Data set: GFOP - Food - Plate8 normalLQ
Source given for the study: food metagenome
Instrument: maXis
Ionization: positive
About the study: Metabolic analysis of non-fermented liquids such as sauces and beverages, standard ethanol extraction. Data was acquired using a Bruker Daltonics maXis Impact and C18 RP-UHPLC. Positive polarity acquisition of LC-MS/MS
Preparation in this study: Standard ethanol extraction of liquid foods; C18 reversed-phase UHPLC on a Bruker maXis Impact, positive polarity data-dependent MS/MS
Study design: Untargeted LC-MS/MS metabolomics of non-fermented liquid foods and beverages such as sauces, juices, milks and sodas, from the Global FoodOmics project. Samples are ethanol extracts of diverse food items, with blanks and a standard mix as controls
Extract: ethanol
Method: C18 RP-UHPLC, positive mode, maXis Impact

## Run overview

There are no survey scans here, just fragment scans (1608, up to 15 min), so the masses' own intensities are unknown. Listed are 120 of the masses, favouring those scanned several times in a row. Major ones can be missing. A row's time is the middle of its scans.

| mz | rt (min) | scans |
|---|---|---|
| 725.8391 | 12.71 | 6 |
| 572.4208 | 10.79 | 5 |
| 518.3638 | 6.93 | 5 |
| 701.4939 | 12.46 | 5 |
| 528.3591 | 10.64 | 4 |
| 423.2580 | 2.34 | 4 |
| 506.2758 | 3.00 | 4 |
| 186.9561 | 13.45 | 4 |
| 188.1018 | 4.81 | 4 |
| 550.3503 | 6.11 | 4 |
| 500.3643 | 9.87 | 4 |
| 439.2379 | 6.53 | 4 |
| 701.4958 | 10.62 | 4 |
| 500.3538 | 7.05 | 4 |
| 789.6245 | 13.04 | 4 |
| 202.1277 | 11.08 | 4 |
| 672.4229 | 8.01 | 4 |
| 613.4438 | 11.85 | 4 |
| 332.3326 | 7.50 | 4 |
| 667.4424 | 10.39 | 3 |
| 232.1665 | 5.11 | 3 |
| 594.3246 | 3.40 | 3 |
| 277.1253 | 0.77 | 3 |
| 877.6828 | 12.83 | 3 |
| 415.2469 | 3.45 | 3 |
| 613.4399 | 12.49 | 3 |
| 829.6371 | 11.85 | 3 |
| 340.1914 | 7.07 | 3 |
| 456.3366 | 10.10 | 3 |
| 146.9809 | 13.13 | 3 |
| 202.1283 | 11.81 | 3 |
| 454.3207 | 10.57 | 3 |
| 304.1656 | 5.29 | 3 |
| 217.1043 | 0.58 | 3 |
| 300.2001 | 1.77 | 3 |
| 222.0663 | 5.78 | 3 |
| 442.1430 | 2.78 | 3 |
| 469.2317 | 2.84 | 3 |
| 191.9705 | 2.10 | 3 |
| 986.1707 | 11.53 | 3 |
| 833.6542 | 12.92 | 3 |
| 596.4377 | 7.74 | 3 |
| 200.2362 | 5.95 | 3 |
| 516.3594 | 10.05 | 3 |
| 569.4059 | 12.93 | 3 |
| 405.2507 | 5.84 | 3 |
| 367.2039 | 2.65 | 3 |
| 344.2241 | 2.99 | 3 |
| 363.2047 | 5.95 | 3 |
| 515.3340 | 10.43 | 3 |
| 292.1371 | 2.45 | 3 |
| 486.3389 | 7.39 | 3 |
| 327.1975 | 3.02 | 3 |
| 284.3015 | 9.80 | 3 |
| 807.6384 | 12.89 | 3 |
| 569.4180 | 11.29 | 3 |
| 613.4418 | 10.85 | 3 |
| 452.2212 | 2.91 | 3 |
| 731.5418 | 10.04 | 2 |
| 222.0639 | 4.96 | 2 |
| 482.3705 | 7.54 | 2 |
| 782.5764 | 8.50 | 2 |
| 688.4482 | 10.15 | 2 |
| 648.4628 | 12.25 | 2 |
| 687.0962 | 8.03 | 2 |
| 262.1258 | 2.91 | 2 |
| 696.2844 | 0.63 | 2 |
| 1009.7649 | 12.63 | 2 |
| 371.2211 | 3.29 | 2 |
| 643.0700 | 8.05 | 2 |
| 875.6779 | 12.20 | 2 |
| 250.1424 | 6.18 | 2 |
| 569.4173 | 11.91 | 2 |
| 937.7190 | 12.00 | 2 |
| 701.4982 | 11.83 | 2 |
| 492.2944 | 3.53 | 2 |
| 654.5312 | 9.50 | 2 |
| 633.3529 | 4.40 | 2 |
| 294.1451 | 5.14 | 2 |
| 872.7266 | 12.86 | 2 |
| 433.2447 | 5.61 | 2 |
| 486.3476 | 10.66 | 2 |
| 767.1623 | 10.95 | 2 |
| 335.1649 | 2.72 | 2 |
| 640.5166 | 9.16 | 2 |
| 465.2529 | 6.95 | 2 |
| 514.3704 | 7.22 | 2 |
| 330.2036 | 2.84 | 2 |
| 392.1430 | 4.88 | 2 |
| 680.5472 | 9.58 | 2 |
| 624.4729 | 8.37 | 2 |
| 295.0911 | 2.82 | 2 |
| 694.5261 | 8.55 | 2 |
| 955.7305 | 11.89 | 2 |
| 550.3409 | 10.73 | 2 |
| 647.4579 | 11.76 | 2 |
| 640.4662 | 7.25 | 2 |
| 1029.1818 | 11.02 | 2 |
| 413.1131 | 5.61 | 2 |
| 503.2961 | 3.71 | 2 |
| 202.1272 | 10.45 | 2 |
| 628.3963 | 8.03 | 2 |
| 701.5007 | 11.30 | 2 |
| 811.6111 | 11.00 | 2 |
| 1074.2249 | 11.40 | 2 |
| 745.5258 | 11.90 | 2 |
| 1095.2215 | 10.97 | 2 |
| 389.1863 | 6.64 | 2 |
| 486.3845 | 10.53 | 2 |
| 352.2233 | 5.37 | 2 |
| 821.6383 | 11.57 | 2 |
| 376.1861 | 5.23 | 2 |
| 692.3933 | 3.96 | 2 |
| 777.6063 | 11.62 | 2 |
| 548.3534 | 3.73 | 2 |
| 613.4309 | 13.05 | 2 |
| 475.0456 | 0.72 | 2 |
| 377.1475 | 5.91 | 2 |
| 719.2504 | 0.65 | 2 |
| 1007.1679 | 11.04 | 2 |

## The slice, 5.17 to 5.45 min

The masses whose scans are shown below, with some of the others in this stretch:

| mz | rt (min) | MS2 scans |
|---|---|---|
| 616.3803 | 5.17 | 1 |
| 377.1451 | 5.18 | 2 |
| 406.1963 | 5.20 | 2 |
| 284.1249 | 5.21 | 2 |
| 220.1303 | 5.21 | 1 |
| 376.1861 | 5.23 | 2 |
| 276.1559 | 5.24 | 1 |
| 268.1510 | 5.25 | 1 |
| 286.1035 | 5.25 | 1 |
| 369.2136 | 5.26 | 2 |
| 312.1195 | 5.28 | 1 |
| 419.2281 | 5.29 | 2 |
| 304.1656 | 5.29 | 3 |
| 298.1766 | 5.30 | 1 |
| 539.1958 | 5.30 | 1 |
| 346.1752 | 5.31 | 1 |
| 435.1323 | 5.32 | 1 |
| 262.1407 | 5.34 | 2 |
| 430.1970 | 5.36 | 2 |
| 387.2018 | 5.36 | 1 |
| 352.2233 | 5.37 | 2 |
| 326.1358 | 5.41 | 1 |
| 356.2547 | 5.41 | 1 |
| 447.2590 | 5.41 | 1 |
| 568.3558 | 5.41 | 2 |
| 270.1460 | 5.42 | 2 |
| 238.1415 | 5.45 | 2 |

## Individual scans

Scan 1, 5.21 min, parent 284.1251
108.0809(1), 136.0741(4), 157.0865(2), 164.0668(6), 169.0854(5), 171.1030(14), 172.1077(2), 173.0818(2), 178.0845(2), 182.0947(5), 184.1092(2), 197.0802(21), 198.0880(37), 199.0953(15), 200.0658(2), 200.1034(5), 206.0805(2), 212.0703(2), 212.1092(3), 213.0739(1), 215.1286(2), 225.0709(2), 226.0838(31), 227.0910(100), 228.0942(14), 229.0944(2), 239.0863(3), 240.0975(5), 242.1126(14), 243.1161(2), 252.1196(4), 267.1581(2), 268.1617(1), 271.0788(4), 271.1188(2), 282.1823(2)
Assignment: Candidate ion formulas, none certain: C10H23NO6P+ 0.16; C12H18N3O5+ 0.09. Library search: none.

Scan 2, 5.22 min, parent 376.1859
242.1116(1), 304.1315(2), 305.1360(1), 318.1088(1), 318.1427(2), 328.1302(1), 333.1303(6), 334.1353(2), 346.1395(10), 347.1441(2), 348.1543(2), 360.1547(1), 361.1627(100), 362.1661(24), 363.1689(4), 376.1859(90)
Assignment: Candidate ion formulas, none certain: C19H26N3O5+ 0.09. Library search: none.

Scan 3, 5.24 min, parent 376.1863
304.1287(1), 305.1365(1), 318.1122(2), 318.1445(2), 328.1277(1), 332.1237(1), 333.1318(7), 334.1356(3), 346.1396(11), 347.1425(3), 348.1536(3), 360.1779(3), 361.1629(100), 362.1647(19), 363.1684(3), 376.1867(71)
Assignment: Candidate ion formulas, none certain: C19H26N3O5+ 0.23; C15H32NNaO6P+ 0.10. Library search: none.

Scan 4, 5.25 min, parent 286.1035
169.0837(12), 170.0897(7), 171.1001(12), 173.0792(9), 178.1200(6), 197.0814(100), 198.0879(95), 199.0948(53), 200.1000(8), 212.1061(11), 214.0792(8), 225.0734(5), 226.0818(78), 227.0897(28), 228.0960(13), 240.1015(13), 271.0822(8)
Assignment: Precursor loses C2H4O2 to 226.0818. Candidate ion formulas, none certain: C11H16N3O6+ 0.81. The first would be C11H15N3O6 as [M+H]+. Assuming C11H16N3O6+: assigned product ions: 226.0818 C9H12N3O4+, 198.0879 C8H12N3O3+, 197.0814 C10H13O4+. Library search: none.

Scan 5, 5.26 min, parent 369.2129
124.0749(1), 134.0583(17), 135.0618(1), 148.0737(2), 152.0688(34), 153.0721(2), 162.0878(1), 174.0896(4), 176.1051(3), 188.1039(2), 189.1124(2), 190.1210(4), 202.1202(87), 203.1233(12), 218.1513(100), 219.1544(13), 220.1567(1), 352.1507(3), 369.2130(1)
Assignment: Candidate ion formulas, none certain: C17H29N4O5+ 0.08. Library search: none.

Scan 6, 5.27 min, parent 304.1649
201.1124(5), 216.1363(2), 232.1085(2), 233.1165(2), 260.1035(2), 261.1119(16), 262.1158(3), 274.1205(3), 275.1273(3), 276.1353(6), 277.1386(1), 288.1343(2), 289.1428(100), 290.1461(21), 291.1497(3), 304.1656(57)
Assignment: Ion formula probably C16H22N3O3+.
Peak assignments: 261.1119 C13H15N3O3+•; 276.1353 C14H18N3O3+ (loss of C2H4); 289.1428 C15H19N3O3+•; 304.1656 C16H22N3O3+ (precursor)

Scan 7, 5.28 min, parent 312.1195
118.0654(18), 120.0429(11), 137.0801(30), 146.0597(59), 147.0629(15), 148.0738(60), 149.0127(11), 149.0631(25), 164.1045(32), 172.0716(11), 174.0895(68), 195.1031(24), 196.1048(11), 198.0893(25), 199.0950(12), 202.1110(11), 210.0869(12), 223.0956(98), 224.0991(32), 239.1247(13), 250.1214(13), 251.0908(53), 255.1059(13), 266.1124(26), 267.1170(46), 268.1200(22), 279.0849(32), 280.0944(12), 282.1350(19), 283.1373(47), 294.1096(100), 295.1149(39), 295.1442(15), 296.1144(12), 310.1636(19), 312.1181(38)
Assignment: Formula C13H17N3O6 ([M+H]+), rings plus double bonds: 7. No structure assigned.
Peak assignments: 118.0654 C8H8N+ (loss of C5H10N2O6); 137.0801 C5H13O4+ (loss of C8H5N3O2); 146.0597 C9H8NO+ (loss of C4H10N2O5); 172.0716 C6H10N3O3+ (loss of C7H8O3); 198.0893 C10H14O4+•; 202.1110 C12H14N2O+•; 210.0869 C9H12N3O3+ (loss of C4H6O3); 223.0956 C12H15O4+ (loss of CH3N3O2); 266.1124 C12H16N3O4+ (loss of CH2O2); 279.0849 C12H13N3O5+•; 280.0944 C12H14N3O5+ (loss of CH4O); 294.1096 C13H16N3O5+ (loss of H2O); 312.1181 C13H18N3O6+ (precursor)

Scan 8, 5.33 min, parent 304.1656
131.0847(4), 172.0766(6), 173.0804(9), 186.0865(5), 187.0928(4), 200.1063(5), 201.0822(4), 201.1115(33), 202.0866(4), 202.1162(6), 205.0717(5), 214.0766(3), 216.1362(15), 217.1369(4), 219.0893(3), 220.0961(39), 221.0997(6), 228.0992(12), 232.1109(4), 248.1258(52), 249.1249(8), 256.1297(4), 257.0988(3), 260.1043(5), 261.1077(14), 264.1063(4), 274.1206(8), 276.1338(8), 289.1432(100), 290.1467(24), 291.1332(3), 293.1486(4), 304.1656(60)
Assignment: Ion formula probably C16H22N3O3+.
Peak assignments: 131.0847 C10H11+ (loss of C6H11N3O3); 172.0766 C11H10NO+ (loss of C5H12N2O2); 186.0865 C7H12N3O3+ (loss of C9H10); 200.1063 C13H14NO+ (loss of C3H8N2O2); 202.0866 C12H12NO2+ (loss of C4H10N2O); 220.0961 C12H14NO3+ (loss of C4H8N2); 260.1043 C13H14N3O3+ (loss of C3H8); 276.1338 C14H18N3O3+ (loss of C2H4); 289.1432 C15H19N3O3+•; 304.1656 C16H22N3O3+ (precursor)

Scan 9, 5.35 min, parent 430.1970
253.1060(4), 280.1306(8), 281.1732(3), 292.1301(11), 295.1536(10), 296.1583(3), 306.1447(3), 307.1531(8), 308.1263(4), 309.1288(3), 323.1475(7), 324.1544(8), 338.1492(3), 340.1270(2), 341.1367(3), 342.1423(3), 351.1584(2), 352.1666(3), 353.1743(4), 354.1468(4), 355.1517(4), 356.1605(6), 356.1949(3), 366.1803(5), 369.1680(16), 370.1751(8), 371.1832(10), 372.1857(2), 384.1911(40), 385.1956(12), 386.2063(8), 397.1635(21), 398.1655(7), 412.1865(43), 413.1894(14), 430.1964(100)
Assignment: Level 4: C22H27N3O6 | [M+H]+.
Peak assignments: 253.1060 C13H17O5+ (loss of C9H11N3O); 292.1301 C14H18N3O4+ (loss of C8H10O2); 295.1536 C16H23O5+ (loss of C6H5N3O); 306.1447 C15H20N3O4+ (loss of C7H8O2); 307.1531 C17H23O5+ (loss of C5H5N3O); 308.1263 C19H18NO3+ (loss of C3H10N2O3); 324.1544 C15H22N3O5+ (loss of C7H6O); 338.1492 C19H20N3O3+ (loss of C3H8O3); 340.1270 C18H18N3O4+ (loss of C4H10O2); 352.1666 C20H22N3O3+ (loss of C2H6O3); 356.1605 C19H22N3O4+ (loss of C3H6O2); 366.1803 C21H24N3O3+ (loss of CH2O2 + H2O); 370.1751 C20H24N3O4+ (loss of C2H4O2); 384.1911 C21H26N3O4+ (loss of CH2O2); 386.2063 C21H28N3O4+ (loss of CO2); 397.1635 C21H23N3O5+•; 412.1865 C22H26N3O5+ (loss of H2O); 430.1964 C22H28N3O6+ (precursor)

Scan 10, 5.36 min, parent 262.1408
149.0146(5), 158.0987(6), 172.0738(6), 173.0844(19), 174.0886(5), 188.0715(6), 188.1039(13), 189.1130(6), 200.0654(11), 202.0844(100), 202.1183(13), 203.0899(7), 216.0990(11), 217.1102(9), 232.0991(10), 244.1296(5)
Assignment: Precursor loses C2H6O to 216.0990. Candidate ion formulas, none certain: C10H20N3O5+ 0.51. The first would be C10H19N3O5 as [M+H]+. Assuming C10H20N3O5+: assigned product ions: 244.1296 C10H18N3O4+, 202.1183 C8H16N3O3+, 200.0654 C7H10N3O4+, 189.1130 C9H17O4+, 188.1039 C7H14N3O3+. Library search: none.

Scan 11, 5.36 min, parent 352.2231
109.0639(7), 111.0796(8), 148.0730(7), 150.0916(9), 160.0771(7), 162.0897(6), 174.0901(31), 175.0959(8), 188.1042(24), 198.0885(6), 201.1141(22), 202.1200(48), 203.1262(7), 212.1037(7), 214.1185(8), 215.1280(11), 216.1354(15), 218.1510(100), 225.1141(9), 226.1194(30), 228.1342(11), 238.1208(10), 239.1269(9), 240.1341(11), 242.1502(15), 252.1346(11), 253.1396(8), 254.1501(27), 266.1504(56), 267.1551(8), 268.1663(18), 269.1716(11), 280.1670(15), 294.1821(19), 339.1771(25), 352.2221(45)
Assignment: Low-mass fragments fit 150.0916 C9H12NO+. Candidate ion formulas, none certain: C18H30N3O4+ 0.24. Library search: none.

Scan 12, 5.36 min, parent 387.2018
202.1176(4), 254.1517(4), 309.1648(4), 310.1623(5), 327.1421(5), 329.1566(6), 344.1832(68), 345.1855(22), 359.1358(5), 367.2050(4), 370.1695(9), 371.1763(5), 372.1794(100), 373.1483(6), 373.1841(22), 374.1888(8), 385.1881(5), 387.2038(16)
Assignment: Candidate ion formulas, none certain: C19H31O8+ 0.28. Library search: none.

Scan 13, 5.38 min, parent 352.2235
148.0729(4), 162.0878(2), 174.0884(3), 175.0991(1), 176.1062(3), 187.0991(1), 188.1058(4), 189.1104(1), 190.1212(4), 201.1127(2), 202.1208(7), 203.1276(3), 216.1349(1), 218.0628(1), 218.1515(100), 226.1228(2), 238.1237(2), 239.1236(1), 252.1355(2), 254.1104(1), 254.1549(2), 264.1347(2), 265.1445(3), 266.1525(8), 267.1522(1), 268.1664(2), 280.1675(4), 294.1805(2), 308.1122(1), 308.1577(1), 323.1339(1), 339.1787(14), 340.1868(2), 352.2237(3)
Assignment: Candidate ion formulas, none certain: C18H30N3O4+ 0.33. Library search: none.

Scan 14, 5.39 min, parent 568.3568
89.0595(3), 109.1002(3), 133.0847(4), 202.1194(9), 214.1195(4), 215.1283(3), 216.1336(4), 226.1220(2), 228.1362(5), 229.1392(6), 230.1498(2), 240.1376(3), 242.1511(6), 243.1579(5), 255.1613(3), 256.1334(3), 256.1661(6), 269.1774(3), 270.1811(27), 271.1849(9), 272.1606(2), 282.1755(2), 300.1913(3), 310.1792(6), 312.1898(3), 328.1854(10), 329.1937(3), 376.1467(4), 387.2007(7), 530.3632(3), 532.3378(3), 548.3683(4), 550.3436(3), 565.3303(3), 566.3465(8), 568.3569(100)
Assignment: Precursor loses H2O to 550.3436. Low-mass fragments fit 89.0595 C4H9O2+. Formula: undetermined. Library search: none.

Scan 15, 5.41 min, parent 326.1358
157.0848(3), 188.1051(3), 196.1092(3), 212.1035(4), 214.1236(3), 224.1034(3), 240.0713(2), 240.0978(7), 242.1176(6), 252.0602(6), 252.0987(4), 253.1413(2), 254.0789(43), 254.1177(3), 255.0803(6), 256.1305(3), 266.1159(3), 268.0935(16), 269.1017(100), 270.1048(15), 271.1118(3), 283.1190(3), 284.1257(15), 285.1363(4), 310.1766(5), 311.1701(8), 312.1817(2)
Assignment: Ion formula probably C17H21NNaO4+.
Peak assignments: 212.1035 C12H15NNaO+ (loss of C5H6O3); 242.1176 C15H16NO2+ (loss of C2H5NaO2); 252.0987 C14H15NNaO2+ (loss of C3H6O2); 254.0789 C13H13NNaO3+ (loss of C4H8O); 268.0935 C14H15NNaO3+ (loss of C3H6O); 269.1017 C14H16NNaO3+•; 284.1257 C15H19NNaO3+ (loss of C2H2O)

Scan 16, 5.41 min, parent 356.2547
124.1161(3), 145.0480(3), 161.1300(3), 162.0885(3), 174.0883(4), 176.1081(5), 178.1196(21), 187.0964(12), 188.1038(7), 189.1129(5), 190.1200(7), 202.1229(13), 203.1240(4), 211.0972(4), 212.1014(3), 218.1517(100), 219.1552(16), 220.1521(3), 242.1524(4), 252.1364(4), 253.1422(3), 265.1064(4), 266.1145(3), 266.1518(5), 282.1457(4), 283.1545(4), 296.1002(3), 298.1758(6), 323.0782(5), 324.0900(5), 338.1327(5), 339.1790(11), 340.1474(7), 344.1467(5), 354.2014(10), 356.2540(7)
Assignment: Candidate ion formulas, none certain: C18H34N3O4+ 0.13. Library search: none.

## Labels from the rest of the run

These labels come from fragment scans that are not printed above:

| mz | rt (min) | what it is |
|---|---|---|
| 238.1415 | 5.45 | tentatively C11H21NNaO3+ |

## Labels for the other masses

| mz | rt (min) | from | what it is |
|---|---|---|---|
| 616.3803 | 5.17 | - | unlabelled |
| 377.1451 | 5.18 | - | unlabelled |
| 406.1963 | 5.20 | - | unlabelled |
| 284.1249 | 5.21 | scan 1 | unlabelled |
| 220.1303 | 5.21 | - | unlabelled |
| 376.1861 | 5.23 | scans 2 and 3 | unlabelled |
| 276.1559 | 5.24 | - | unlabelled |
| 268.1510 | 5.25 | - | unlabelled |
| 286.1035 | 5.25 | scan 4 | unlabelled |
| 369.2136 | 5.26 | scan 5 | unlabelled |
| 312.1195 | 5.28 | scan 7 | probably C13H17N3O6 [M+H]+ |
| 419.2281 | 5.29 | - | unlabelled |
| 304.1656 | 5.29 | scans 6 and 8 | tentatively C16H22N3O3+ |
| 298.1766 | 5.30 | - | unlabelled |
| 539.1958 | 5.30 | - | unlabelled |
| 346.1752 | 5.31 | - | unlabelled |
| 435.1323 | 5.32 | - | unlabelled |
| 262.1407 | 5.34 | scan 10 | unlabelled |
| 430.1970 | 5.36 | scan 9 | probably C22H27N3O6 [M+H]+ |
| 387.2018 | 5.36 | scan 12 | unlabelled |
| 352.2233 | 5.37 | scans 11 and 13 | unlabelled |
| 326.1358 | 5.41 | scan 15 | tentatively C17H21NNaO4+ |
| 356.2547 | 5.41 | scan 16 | unlabelled |
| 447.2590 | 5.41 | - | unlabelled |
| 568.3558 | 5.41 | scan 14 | unlabelled |
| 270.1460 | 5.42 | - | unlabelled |